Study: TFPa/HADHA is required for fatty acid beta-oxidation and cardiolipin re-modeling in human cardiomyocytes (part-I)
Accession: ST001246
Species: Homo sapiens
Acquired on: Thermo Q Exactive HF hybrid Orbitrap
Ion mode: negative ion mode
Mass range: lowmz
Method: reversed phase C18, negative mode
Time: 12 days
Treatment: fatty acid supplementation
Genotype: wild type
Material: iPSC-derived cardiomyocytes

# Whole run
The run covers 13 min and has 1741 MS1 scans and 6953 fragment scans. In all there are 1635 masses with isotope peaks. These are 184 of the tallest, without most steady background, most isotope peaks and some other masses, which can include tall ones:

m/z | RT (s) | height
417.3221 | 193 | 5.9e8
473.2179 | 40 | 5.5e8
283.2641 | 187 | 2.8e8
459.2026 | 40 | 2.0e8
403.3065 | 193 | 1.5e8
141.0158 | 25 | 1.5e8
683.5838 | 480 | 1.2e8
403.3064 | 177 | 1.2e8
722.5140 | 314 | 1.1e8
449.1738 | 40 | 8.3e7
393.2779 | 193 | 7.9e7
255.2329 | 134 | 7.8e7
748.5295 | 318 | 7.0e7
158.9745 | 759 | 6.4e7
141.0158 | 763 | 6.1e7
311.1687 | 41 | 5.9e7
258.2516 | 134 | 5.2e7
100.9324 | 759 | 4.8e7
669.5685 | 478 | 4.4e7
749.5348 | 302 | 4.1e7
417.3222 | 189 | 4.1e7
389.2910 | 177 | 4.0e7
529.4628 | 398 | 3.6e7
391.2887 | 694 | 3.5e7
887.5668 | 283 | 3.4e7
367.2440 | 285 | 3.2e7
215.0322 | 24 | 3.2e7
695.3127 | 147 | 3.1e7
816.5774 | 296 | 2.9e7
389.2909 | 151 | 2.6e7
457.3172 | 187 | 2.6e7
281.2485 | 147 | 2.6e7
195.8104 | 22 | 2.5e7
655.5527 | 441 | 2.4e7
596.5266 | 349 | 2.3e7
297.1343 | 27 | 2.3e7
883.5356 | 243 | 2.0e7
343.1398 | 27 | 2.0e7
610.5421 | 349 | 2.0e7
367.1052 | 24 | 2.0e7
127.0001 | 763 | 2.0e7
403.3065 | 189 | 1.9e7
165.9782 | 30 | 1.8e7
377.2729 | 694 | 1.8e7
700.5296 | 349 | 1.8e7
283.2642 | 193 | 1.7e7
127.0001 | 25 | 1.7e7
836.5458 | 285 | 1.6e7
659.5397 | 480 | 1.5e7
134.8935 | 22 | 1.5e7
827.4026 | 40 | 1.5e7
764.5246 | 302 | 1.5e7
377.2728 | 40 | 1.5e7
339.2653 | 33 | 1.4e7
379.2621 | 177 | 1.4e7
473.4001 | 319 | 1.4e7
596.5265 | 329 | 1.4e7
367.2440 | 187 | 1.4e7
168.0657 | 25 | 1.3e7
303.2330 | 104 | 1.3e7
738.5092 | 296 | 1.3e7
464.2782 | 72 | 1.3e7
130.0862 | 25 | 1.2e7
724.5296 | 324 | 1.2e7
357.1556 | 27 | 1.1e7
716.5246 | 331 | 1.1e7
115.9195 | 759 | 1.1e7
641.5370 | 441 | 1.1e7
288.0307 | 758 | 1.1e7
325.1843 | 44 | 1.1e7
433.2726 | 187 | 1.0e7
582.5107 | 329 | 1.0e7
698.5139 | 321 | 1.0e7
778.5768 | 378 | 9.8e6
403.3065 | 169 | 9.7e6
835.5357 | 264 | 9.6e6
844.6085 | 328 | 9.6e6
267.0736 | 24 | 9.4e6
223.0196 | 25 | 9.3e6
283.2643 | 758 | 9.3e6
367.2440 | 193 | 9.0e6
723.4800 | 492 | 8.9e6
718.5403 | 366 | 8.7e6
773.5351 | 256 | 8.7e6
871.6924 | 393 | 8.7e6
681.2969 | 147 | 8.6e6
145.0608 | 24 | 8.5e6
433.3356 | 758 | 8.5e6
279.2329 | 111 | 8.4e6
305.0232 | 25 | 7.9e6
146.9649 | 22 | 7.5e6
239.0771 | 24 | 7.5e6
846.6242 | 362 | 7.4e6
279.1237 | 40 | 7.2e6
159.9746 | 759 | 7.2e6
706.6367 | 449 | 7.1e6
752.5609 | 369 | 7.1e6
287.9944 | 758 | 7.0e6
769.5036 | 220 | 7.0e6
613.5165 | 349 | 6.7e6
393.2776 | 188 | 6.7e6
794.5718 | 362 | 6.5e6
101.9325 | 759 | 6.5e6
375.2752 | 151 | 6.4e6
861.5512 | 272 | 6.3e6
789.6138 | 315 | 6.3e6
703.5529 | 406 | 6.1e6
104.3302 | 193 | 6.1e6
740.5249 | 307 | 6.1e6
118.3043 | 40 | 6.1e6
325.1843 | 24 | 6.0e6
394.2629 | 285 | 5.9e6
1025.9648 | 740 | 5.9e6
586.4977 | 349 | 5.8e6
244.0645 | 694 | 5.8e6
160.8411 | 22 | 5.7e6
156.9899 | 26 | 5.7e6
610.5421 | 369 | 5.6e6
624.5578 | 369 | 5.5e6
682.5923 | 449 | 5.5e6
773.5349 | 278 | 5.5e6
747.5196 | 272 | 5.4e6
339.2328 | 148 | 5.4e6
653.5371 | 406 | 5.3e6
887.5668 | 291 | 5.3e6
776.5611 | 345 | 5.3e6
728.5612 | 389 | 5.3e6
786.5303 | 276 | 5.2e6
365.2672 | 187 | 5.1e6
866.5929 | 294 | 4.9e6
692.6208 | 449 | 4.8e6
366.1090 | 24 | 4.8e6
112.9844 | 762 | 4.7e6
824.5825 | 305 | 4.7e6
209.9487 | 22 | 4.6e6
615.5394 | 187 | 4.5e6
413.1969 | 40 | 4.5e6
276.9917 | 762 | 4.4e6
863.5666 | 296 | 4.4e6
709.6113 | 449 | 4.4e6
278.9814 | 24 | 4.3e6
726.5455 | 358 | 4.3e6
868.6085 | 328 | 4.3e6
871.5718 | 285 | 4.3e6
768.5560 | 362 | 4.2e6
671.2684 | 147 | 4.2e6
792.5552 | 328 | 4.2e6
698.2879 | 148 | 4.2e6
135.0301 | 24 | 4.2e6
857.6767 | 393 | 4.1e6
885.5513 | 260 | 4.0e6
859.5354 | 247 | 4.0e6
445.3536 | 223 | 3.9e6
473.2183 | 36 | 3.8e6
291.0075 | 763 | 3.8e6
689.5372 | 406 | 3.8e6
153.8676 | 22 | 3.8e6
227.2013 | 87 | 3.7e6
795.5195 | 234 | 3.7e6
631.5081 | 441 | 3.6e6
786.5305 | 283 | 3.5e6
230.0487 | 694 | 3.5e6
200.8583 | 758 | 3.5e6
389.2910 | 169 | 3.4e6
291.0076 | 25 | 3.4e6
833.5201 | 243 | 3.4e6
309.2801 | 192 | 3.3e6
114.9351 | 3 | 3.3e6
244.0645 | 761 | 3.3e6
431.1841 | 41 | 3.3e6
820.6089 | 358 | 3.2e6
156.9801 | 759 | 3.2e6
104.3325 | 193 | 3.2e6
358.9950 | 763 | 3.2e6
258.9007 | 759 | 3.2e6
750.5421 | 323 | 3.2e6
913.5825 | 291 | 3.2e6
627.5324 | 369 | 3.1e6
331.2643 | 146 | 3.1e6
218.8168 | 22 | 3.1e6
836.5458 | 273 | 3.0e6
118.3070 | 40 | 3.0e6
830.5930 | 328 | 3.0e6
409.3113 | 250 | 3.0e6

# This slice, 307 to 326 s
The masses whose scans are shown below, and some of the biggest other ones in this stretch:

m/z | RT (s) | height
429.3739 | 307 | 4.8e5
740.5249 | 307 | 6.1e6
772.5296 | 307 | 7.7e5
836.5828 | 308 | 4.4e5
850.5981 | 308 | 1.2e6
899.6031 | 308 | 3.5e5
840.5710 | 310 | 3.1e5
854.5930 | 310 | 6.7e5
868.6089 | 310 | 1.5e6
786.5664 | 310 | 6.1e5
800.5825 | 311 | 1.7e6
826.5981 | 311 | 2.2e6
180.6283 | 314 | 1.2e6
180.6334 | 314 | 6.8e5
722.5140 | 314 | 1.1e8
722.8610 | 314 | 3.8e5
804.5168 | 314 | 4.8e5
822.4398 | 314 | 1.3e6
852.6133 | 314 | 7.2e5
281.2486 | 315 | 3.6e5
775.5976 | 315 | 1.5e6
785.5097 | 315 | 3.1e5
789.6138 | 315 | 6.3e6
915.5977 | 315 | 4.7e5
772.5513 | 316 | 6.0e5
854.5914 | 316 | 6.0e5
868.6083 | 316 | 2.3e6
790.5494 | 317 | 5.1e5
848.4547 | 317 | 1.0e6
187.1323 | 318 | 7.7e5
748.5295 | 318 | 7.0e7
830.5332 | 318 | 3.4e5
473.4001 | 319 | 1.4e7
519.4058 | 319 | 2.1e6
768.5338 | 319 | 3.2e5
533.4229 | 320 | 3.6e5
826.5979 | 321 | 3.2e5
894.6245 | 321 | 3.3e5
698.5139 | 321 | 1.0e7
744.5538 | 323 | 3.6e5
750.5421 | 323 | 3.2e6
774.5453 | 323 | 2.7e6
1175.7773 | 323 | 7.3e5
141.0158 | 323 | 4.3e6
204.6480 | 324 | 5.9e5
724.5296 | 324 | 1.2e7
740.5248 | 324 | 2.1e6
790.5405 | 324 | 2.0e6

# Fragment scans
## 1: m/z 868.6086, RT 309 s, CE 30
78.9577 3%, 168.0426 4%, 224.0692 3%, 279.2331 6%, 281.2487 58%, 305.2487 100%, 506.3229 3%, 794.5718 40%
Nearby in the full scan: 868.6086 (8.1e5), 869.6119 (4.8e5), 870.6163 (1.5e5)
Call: PC 18:1_20:3, C46H84NO8P, [M+CH3COO]-; phosphatidylcholine by its class-specific fragments. Chain lengths come from the fragments; sn-positions and double-bond positions are open.
Peak assignments: 279.2331 C18H31O2-; 281.2487 C18H33O2-; 305.2487 C20H33O2-; 794.5718 C45H81NO8P- loss of C3H6O2

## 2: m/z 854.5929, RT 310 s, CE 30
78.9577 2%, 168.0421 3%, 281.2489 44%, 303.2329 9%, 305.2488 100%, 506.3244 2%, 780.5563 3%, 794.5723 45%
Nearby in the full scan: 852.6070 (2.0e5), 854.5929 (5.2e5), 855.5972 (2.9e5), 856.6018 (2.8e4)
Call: Comes out with scan 1, and the two masses fit one molecule, C46H84NO8P, as [M+CH3COO]- there and [M+HCOO]- here. [M+HCOO]- of PC 18:1_20:3, C46H84NO8P (rule-based lipid annotation).
Peak assignments: 281.2489 C18H33O2-; 303.2329 C20H31O2-; 305.2488 C20H33O2-; 794.5723 C45H81NO8P- loss of C2H4O2

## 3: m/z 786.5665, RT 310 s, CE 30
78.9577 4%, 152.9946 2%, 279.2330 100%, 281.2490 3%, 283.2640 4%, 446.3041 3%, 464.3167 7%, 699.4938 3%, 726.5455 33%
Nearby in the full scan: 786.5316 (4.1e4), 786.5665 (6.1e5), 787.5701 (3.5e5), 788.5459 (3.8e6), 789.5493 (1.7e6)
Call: Lipid PC O-34:3 (C42H80NO7P, [M+HCOO]-); chains and positions are not fixed. Confidence 0.98.
Peak assignments: 279.2330 C18H31O2-; 283.2640 C18H35O2-; 726.5455 C41H77NO7P- loss of C2H4O2

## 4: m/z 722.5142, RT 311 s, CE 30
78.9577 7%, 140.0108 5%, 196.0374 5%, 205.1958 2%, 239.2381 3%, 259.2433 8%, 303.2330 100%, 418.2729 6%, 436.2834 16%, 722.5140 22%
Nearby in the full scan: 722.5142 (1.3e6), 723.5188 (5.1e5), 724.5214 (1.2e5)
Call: Composition C41H73NO7P-; not identified further. Confidence 1.00. Class: Glycerophospholipids.
Peak assignments: 196.0374 C5H11NO5P-; 259.2433 C19H31-; 303.2330 C20H31O2-; 418.2729 C21H41NO5P-; 436.2834 C21H43NO6P-; 722.5140 C41H73NO7P- precursor

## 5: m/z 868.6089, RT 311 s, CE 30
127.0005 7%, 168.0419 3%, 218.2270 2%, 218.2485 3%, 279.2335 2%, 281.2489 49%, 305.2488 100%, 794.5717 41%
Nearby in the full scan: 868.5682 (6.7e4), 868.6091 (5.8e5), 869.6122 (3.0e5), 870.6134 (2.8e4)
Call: PC 18:1_20:3, C46H84NO8P, [M+CH3COO]-; phosphatidylcholine by its class-specific fragments. Chain lengths come from the fragments; sn-positions and double-bond positions are open.
Peak assignments: 281.2489 C18H33O2-; 305.2488 C20H33O2-; 794.5717 C45H81NO8P- loss of C3H6O2

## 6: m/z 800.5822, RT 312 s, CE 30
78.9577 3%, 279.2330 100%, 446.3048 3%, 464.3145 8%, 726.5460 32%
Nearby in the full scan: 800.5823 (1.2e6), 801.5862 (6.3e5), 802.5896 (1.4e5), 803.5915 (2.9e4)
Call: Comes out with scan 3, and together they fit one molecule, C42H80NO7P, as [M+HCOO]- there and [M+CH3COO]- here. The ion is then C44H83NO9P-.
Peak assignments: 279.2330 C18H31O2-; 464.3145 C23H47NO6P-; 726.5460 C41H77NO7P- loss of C3H6O2

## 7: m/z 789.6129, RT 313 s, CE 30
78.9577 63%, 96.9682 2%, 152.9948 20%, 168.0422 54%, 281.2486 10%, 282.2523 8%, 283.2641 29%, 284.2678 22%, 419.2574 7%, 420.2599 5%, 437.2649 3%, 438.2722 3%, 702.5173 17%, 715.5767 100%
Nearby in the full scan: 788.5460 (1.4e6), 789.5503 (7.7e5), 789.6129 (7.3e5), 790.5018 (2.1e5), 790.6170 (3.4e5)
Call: Ion C43H86N2O8P-, likely [M+CH3COO]- of C41H83N2O6P; structure open. Confidence 0.97. Class: Sphingolipids.
Peak assignments: 168.0422 C4H11NO4P-; 281.2486 C18H33O2-; 283.2641 C18H35O2-; 419.2574 C21H40O6P-; 715.5767 C40H80N2O6P- loss of C3H6O2

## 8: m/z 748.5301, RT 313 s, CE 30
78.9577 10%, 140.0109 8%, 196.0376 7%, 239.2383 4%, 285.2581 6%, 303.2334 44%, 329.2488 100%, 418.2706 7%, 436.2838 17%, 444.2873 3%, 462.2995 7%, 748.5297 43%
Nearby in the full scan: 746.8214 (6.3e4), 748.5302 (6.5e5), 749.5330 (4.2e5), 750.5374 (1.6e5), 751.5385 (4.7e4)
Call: Ion C43H75NO7P-, likely [M-H]- of C43H76NO7P; structure open. Confidence 1.00. Class: Glycerophospholipids.
Peak assignments: 140.0109 C2H7NO4P-; 196.0376 C5H11NO5P-; 285.2581 C21H33-; 303.2334 C20H31O2-; 329.2488 C22H33O2-; 436.2838 C21H43NO6P-; 462.2995 C23H45NO6P-; 748.5297 C43H75NO7P- precursor

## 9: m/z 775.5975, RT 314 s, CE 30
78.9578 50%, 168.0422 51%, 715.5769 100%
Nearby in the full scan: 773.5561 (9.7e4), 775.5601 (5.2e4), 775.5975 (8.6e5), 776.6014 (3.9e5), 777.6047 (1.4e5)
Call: Elutes with scan 7, and together they fit one molecule, C41H83N2O6P, as [M+CH3COO]- there and [M+HCOO]- here. Fragments are those of a sphingomyelin. Mass fits SM 36:1;O2, C41H83N2O6P, as [M+HCOO]-. Sum composition; the individual chains are not resolved.
Peak assignments: 168.0422 C4H11NO4P-; 715.5769 C40H80N2O6P- loss of C2H4O2

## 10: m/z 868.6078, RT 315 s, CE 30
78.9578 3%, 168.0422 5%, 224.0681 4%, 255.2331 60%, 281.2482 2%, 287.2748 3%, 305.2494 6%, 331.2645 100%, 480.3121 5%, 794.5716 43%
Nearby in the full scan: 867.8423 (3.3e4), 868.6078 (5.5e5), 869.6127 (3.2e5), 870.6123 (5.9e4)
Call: Lipid: PC 16:0_22:4 (C46H84NO8P, [M+CH3COO]-). Double-bond positions are not determined.
Peak assignments: 168.0422 C4H11NO4P-; 255.2331 C16H31O2-; 305.2494 C20H33O2-; 331.2645 C22H35O2-; 794.5716 C45H81NO8P- loss of C3H6O2

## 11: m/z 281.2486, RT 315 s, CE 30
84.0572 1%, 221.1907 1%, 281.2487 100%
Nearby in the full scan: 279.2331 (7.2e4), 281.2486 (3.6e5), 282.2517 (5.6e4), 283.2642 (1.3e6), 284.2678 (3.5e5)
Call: Composition C18H33O2-; not identified further. May be an in-source fragment. Confidence 0.98.
Peak assignments: 221.1907 C15H25O- loss of C3H8O; 281.2487 C18H33O2- precursor

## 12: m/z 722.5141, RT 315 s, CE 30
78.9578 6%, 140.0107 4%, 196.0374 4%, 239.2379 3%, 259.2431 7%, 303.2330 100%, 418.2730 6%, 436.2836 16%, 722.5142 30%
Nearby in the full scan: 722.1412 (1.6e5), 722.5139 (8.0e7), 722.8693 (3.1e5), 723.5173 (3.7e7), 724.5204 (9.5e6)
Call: Composition C41H73NO7P-; not identified further. Confidence 1.00. Class: Glycerophospholipids.
Peak assignments: 196.0374 C5H11NO5P-; 259.2431 C19H31-; 303.2330 C20H31O2-; 418.2730 C21H41NO5P-; 436.2836 C21H43NO6P-; 722.5142 C41H73NO7P- precursor

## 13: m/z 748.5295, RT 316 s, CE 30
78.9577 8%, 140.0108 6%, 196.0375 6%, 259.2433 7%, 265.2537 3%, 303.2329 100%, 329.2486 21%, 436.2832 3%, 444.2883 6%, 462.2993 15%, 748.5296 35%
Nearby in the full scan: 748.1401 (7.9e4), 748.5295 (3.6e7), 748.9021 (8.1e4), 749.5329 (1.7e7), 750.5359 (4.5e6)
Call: Ion C43H75NO7P-, likely [M-H]- of C43H76NO7P; structure open. Confidence 1.00. Class: Glycerophospholipids.
Peak assignments: 140.0108 C2H7NO4P-; 196.0375 C5H11NO5P-; 259.2433 C19H31-; 303.2329 C20H31O2-; 329.2486 C22H33O2-; 444.2883 C23H43NO5P-; 462.2993 C23H45NO6P-; 748.5296 C43H75NO7P- precursor

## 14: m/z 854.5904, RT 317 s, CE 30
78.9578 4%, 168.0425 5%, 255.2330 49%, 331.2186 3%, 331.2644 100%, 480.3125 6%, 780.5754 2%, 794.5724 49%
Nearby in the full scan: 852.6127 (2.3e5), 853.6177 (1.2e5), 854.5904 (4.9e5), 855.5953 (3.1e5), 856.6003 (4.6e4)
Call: Appears at about the same time as scan 10, and together they fit one molecule, C46H84NO8P, as [M+CH3COO]- there and [M+HCOO]- here. Lipid: PC 16:0_22:4 (C46H84NO8P, [M+HCOO]-).
Peak assignments: 168.0425 C4H11NO4P-; 255.2330 C16H31O2-; 331.2644 C22H35O2-; 794.5724 C45H81NO8P- loss of C2H4O2

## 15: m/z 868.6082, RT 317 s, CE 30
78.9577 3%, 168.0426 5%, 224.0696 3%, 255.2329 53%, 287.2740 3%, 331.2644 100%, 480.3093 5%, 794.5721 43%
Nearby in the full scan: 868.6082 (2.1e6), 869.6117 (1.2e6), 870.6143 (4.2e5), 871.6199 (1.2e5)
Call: Fragments are those of a phosphatidylcholine. Mass fits PC 16:0_22:4, C46H84NO8P, as [M+CH3COO]-. Chain lengths come from the fragments; sn-positions and double-bond positions are open.
Peak assignments: 168.0426 C4H11NO4P-; 255.2329 C16H31O2-; 331.2644 C22H35O2-; 480.3093 C23H47NO7P-; 794.5721 C45H81NO8P- loss of C3H6O2

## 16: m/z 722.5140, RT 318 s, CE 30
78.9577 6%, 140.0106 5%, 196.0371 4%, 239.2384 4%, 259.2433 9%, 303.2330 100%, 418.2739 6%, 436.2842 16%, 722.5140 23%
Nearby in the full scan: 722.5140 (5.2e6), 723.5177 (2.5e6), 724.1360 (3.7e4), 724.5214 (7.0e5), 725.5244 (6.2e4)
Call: Composition C41H73NO7P-; not identified further. Confidence 1.00. Class: Glycerophospholipids.
Peak assignments: 196.0371 C5H11NO5P-; 259.2433 C19H31-; 303.2330 C20H31O2-; 418.2739 C21H41NO5P-; 436.2842 C21H43NO6P-; 722.5140 C41H73NO7P- precursor

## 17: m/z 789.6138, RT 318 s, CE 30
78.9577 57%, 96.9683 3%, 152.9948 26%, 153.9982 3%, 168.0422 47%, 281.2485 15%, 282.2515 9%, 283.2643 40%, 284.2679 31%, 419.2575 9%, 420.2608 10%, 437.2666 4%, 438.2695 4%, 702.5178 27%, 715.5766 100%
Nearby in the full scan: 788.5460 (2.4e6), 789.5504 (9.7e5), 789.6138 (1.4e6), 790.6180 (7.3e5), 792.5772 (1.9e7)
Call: Elutes with scan 9, and the two masses fit one molecule, C41H83N2O6P, as [M+HCOO]- there and [M+CH3COO]- here. So this ion is probably C43H86N2O8P-.
Peak assignments: 168.0422 C4H11NO4P-; 281.2485 C18H33O2-; 283.2643 C18H35O2-; 419.2575 C21H40O6P-; 437.2666 C21H42O7P-; 715.5766 C40H80N2O6P- loss of C3H6O2

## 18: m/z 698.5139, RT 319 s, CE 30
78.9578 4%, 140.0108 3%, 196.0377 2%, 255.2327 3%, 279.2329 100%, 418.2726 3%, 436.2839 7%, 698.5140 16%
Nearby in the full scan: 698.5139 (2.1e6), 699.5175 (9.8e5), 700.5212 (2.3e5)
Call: Ion C39H73NO7P-, likely [M-H]- of C39H74NO7P; structure open. Confidence 1.00. Class: Glycerophospholipids.
Peak assignments: 279.2329 C18H31O2-; 436.2839 C21H43NO6P-; 698.5140 C39H73NO7P- precursor

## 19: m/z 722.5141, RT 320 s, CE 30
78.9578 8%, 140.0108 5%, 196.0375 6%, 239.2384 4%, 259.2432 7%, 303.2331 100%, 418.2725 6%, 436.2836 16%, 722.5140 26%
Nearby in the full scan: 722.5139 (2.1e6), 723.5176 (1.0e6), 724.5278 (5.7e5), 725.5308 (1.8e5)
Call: Ion C41H73NO7P-, likely [M-H]- of C41H74NO7P; structure open. Confidence 1.00. Class: Glycerophospholipids.
Peak assignments: 196.0375 C5H11NO5P-; 239.2384 C16H31O-; 259.2432 C19H31-; 303.2331 C20H31O2-; 418.2725 C21H41NO5P-; 436.2836 C21H43NO6P-; 722.5140 C41H73NO7P- precursor

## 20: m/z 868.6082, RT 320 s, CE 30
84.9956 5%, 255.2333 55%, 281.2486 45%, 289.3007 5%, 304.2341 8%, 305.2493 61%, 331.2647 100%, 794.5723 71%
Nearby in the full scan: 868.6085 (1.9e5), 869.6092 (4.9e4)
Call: PC 38:4, C46H84NO8P, [M+CH3COO]-; phosphatidylcholine by its class-specific fragments. Sum composition; the individual chains are not resolved.
Peak assignments: 255.2333 C16H31O2-; 281.2486 C18H33O2-; 305.2493 C20H33O2-; 331.2647 C22H35O2-; 794.5723 C45H81NO8P- loss of C3H6O2

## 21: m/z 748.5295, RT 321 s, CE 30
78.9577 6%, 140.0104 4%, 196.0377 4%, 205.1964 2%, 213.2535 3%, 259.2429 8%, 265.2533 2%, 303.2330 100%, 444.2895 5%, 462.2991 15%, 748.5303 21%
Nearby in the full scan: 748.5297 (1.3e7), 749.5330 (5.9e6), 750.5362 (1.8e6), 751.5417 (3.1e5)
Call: Ion C43H75NO7P-, likely [M-H]- of C43H76NO7P; structure open. Confidence 1.00. Class: Glycerophospholipids.
Peak assignments: 196.0377 C5H11NO5P-; 259.2429 C19H31-; 303.2330 C20H31O2-; 444.2895 C23H43NO5P-; 462.2991 C23H45NO6P-; 748.5303 C43H75NO7P- precursor

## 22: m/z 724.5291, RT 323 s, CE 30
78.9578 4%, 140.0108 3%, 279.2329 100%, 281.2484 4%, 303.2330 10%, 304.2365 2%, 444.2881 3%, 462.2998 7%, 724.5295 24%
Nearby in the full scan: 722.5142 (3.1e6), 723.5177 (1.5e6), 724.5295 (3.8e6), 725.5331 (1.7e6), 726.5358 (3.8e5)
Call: Ion C41H75NO7P-, likely [M-H]- of C41H76NO7P; structure open. Confidence 0.99. Class: Glycerophospholipids.
Peak assignments: 279.2329 C18H31O2-; 281.2484 C18H33O2-; 303.2330 C20H31O2-; 462.2998 C23H45NO6P-; 724.5295 C41H75NO7P- precursor

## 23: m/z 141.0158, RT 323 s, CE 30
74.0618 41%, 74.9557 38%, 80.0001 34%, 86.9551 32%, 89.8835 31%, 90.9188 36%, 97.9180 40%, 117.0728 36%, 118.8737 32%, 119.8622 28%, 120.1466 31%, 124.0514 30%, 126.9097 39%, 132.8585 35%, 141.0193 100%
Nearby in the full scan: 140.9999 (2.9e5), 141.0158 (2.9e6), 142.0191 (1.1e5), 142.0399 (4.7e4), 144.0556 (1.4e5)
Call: Reads as inorganic or metal-containing ion. Confidence 0.65.

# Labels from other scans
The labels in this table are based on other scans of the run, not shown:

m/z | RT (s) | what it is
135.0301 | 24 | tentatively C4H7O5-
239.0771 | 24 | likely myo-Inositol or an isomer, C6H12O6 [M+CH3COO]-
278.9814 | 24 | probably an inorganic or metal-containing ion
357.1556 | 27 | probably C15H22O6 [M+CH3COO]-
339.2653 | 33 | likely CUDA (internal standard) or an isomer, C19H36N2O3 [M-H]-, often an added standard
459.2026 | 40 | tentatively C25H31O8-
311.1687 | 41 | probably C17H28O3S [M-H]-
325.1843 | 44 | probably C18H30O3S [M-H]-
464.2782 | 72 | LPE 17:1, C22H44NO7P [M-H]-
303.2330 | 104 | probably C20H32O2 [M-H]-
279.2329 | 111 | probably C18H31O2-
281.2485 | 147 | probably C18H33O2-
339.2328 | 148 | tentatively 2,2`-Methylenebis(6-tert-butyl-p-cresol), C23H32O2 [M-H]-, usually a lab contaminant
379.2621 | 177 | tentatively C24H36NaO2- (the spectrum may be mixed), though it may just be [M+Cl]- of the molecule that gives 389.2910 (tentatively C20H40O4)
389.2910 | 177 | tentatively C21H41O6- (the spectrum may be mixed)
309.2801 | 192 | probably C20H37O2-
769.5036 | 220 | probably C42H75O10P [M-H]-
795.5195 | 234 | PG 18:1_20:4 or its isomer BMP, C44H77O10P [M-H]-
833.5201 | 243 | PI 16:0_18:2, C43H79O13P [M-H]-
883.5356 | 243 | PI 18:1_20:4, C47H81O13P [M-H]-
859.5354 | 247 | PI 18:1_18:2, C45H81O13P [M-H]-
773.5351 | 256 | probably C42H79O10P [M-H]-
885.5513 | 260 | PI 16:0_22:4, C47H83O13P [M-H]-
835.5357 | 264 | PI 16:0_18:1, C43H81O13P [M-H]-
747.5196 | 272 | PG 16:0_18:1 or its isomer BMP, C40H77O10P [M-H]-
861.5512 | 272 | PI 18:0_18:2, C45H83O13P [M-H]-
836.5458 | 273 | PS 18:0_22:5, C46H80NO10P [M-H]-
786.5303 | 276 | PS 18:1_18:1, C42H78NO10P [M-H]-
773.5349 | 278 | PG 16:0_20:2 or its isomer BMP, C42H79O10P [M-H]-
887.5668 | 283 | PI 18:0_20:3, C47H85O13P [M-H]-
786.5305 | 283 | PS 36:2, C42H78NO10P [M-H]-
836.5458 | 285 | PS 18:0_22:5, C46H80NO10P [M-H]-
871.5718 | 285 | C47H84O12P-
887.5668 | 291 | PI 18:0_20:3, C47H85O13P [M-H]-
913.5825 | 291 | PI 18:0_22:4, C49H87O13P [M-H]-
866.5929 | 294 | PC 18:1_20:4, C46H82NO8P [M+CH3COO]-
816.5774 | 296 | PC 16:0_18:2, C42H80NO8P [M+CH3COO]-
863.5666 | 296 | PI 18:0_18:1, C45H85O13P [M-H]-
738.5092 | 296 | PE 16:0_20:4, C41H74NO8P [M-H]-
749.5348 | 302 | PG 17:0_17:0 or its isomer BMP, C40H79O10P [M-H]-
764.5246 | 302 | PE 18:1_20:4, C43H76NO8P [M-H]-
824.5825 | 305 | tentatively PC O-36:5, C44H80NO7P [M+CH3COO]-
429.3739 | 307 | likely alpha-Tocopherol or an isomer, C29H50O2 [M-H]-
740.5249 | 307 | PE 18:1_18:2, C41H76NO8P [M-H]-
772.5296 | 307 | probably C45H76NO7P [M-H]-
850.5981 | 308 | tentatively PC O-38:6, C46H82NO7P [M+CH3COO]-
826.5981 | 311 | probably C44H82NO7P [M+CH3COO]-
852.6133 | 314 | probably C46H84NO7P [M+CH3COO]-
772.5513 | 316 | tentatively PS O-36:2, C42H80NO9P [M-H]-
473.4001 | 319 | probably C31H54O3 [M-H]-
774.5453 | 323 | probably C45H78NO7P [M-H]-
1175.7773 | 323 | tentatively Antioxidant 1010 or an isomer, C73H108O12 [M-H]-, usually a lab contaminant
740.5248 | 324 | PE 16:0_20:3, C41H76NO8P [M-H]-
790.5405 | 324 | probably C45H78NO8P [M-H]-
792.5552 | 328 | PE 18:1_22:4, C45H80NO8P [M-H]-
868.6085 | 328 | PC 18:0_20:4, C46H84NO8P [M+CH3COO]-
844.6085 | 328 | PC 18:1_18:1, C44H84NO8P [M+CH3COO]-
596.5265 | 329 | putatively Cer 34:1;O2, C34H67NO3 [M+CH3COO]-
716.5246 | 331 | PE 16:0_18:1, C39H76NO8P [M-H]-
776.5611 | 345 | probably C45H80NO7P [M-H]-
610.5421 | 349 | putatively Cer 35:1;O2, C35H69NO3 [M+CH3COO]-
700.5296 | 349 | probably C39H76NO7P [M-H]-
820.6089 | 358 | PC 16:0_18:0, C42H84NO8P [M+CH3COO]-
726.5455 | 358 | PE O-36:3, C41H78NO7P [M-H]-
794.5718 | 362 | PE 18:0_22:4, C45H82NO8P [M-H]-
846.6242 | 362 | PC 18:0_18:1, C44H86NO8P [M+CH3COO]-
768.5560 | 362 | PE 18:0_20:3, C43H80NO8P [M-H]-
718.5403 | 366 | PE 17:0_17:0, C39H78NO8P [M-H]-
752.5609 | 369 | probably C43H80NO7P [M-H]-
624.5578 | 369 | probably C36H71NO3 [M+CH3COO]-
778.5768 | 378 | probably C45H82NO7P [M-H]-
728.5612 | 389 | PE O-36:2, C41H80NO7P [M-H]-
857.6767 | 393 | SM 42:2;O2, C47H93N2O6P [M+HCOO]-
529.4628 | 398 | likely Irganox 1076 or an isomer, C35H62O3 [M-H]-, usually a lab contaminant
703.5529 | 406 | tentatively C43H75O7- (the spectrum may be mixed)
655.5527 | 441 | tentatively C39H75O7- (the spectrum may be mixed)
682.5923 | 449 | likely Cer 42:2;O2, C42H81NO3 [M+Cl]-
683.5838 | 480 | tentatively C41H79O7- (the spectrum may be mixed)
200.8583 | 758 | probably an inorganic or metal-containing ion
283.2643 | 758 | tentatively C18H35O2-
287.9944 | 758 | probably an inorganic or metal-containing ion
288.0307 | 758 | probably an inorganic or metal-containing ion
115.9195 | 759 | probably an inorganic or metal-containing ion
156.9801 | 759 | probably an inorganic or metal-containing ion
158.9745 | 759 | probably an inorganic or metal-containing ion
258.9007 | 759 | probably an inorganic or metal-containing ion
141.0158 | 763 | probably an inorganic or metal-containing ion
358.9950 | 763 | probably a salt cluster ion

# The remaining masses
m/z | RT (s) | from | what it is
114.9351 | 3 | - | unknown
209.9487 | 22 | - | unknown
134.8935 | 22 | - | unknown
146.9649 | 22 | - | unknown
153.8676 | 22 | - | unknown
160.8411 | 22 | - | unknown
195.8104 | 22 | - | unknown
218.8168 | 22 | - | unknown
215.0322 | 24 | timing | probably [M+Cl]- of the molecule that gives 239.0771 (likely myo-Inositol or an isomer)
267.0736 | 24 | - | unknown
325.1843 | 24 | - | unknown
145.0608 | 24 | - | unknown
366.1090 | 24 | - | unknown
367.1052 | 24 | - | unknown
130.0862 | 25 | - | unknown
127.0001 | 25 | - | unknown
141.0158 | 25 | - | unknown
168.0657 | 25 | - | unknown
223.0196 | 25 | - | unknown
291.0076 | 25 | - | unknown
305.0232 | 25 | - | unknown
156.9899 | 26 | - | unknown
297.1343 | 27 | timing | probably [M-H]- of the molecule that gives 357.1556 (C15H22O6)
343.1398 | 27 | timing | probably [M+HCOO]- of the molecule that gives 357.1556 (C15H22O6)
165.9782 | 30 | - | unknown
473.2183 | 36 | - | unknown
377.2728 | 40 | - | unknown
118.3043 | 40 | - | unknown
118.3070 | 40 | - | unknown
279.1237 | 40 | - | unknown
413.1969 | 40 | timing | probably [M-H]- of the molecule that gives 459.2026 (tentatively C24H30O6)
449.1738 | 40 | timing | probably [M+Cl]- of the molecule that gives 459.2026 (tentatively C24H30O6)
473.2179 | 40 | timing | probably [M+CH3COO]- of the molecule that gives 459.2026 (tentatively C24H30O6)
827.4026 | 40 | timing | probably [2M-H]- of the molecule that gives 459.2026 (tentatively C24H30O6)
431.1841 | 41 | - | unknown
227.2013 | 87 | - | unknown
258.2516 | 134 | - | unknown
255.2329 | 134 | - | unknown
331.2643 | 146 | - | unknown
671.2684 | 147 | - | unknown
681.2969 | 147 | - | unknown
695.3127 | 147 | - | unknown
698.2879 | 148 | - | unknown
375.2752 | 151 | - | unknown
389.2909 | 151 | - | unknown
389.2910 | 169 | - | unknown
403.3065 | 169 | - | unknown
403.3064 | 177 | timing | probably [M+CH3COO]- of the molecule that gives 389.2910 (tentatively C20H40O4)
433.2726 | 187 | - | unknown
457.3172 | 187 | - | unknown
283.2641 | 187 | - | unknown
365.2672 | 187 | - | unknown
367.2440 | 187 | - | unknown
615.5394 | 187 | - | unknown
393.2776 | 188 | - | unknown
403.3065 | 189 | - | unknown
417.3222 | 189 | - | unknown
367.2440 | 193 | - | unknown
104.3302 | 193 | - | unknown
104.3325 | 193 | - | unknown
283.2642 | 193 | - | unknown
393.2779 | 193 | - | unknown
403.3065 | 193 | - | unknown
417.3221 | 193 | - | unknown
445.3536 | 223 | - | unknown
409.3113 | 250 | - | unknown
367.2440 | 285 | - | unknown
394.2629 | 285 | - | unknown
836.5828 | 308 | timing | probably [M+HCOO]- of the molecule that gives 850.5981 (tentatively PC O-38:6)
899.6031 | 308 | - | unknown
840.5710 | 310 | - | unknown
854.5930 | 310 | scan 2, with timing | probably [M+HCOO]- of the molecule that gives 868.6089 (PC 18:1_20:3)
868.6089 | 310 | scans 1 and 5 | PC 18:1_20:3, C46H84NO8P [M+CH3COO]-
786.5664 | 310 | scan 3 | PC O-34:3, C42H80NO7P [M+HCOO]-
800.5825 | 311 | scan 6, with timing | probably [M+CH3COO]- of the molecule that gives 786.5664 (PC O-34:3)
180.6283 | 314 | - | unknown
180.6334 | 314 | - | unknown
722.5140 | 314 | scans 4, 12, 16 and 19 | probably C41H74NO7P [M-H]-
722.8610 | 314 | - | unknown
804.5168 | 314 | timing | probably [M-H+CH3COONa]- of the molecule that gives 722.5140 (C41H74NO7P)
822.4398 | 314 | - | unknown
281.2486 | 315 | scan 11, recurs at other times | probably C18H33O2- (perhaps background, or a peak's tail)
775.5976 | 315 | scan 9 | SM 36:1;O2, C41H83N2O6P [M+HCOO]-
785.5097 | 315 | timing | probably [M+NO3]- of the molecule that gives 722.5140 (C41H74NO7P)
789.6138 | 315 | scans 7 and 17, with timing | probably [M+CH3COO]- of the molecule that gives 775.5976 (SM 36:1;O2)
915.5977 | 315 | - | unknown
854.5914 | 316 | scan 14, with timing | probably [M+HCOO]- of the molecule that gives 868.6083 (PC 16:0_22:4)
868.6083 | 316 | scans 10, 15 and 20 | PC 16:0_22:4, C46H84NO8P [M+CH3COO]-
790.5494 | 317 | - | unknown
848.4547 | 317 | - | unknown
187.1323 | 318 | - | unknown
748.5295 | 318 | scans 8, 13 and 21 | probably C43H76NO7P [M-H]-
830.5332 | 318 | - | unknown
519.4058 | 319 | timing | probably [M+HCOO]- of the molecule that gives 473.4001 (C31H54O3)
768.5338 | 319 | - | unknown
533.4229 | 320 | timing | probably [M+CH3COO]- of the molecule that gives 473.4001 (C31H54O3)
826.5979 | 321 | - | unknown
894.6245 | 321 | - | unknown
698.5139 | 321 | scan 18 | probably C39H74NO7P [M-H]-
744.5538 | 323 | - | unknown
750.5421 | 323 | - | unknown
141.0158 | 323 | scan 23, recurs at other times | probably an inorganic or metal-containing ion (perhaps background, or a peak's tail)
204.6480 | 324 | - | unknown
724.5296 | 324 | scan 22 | probably C41H76NO7P [M-H]-
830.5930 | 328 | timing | probably [M+HCOO]- of the molecule that gives 844.6085 (PC 18:1_18:1)
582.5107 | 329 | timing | probably [M+HCOO]- of the molecule that gives 596.5265 (putatively Cer 34:1;O2)
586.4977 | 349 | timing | probably [M+Cl]- of the molecule that gives 610.5421 (putatively Cer 35:1;O2)
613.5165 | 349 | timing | probably [M+NO3]- of the molecule that gives 610.5421 (putatively Cer 35:1;O2)
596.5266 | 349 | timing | probably [M+HCOO]- of the molecule that gives 610.5421 (putatively Cer 35:1;O2)
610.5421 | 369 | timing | probably [M+HCOO]- of the molecule that gives 624.5578 (C36H71NO3)
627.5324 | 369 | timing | probably [M+NO3]- of the molecule that gives 624.5578 (C36H71NO3)
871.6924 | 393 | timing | probably [M+CH3COO]- of the molecule that gives 857.6767 (SM 42:2;O2)
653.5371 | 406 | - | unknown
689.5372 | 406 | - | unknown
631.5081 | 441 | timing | probably [M+Cl]- of the molecule that gives 655.5527 (tentatively C37H72O5)
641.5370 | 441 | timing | probably [M+HCOO]- of the molecule that gives 655.5527 (tentatively C37H72O5)
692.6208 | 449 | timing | probably [M+HCOO]- of the molecule that gives 682.5923 (likely Cer 42:2;O2)
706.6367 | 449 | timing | probably [M+CH3COO]- of the molecule that gives 682.5923 (likely Cer 42:2;O2)
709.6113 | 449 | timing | probably [M+NO3]- of the molecule that gives 682.5923 (likely Cer 42:2;O2)
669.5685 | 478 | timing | probably [M+HCOO]- of the molecule that gives 683.5838 (tentatively C39H76O5)
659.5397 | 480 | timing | probably [M+Cl]- of the molecule that gives 683.5838 (tentatively C39H76O5)
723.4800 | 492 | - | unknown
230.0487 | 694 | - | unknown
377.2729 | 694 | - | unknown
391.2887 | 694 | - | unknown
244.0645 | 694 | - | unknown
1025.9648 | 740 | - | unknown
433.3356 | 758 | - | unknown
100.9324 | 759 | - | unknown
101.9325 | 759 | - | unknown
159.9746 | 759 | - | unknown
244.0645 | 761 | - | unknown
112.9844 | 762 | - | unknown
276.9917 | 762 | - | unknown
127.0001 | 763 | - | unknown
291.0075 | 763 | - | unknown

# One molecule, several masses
- At 24 s, 2 masses probably come from one molecule, likely myo-Inositol or an isomer (C6H12O6): 239.0771 [M+CH3COO]- and 215.0322 [M+Cl]-.
- At 27 s, 3 masses probably come from one molecule, C15H22O6: 357.1556 [M+CH3COO]-, 297.1343 [M-H]- and 343.1398 [M+HCOO]-.
- At 40 s, 5 masses probably come from one molecule, C24H30O6: 459.2026 [M+HCOO]-, 413.1969 [M-H]-, 473.2179 [M+CH3COO]-, 449.1738 [M+Cl]- and 827.4026 [2M-H]-.
- At 177 s, 2 masses probably come from one molecule, C20H40O4: 389.2910 [M+HCOO]- and 403.3064 [M+CH3COO]-.
- At 308 s, 2 masses probably come from one molecule, tentatively PC O-38:6 (C46H82NO7P): 850.5981 [M+CH3COO]- and 836.5828 [M+HCOO]-.
- At 310 s, 2 masses probably come from one molecule, PC 18:1_20:3 (C46H84NO8P): 868.6089 [M+CH3COO]- and 854.5930 [M+HCOO]-.
- At 310 s, 2 masses probably come from one molecule, PC O-34:3 (C42H80NO7P): 786.5664 [M+HCOO]- and 800.5825 [M+CH3COO]-.
- At 314 s, 3 masses probably come from one molecule, C41H74NO7P: 722.5140 [M-H]-, 785.5097 [M+NO3]- and 804.5168 [M-H+CH3COONa]-.
- At 315 s, 2 masses probably come from one molecule, SM 36:1;O2 (C41H83N2O6P): 775.5976 [M+HCOO]- and 789.6138 [M+CH3COO]-.
- At 316 s, 2 masses probably come from one molecule, PC 16:0_22:4 (C46H84NO8P): 868.6083 [M+CH3COO]- and 854.5914 [M+HCOO]-.
- At 319 s, 3 masses probably come from one molecule, C31H54O3: 473.4001 [M-H]-, 519.4058 [M+HCOO]- and 533.4229 [M+CH3COO]-.
- At 328 s, 2 masses probably come from one molecule, PC 18:1_18:1 (C44H84NO8P): 844.6085 [M+CH3COO]- and 830.5930 [M+HCOO]-.
- At 329 s, 2 masses probably come from one molecule, putatively Cer 34:1;O2 (C34H67NO3): 596.5265 [M+CH3COO]- and 582.5107 [M+HCOO]-.
- At 349 s, 4 masses probably come from one molecule, putatively Cer 35:1;O2 (C35H69NO3): 610.5421 [M+CH3COO]-, 596.5266 [M+HCOO]-, 586.4977 [M+Cl]- and 613.5165 [M+NO3]-.
- At 369 s, 3 masses probably come from one molecule, C36H71NO3: 624.5578 [M+CH3COO]-, 610.5421 [M+HCOO]- and 627.5324 [M+NO3]-.
- At 393 s, 2 masses probably come from one molecule, SM 42:2;O2 (C47H93N2O6P): 857.6767 [M+HCOO]- and 871.6924 [M+CH3COO]-.
- At 441 s, 3 masses probably come from one molecule, C37H72O5: 655.5527 [M+CH3COO]-, 641.5370 [M+HCOO]- and 631.5081 [M+Cl]-.
- At 449 s, 4 masses probably come from one molecule, likely Cer 42:2;O2 (C42H81NO3): 682.5923 [M+Cl]-, 692.6208 [M+HCOO]-, 706.6367 [M+CH3COO]- and 709.6113 [M+NO3]-.
- At 480 s, 3 masses probably come from one molecule, C39H76O5: 683.5838 [M+CH3COO]-, 669.5685 [M+HCOO]- and 659.5397 [M+Cl]-.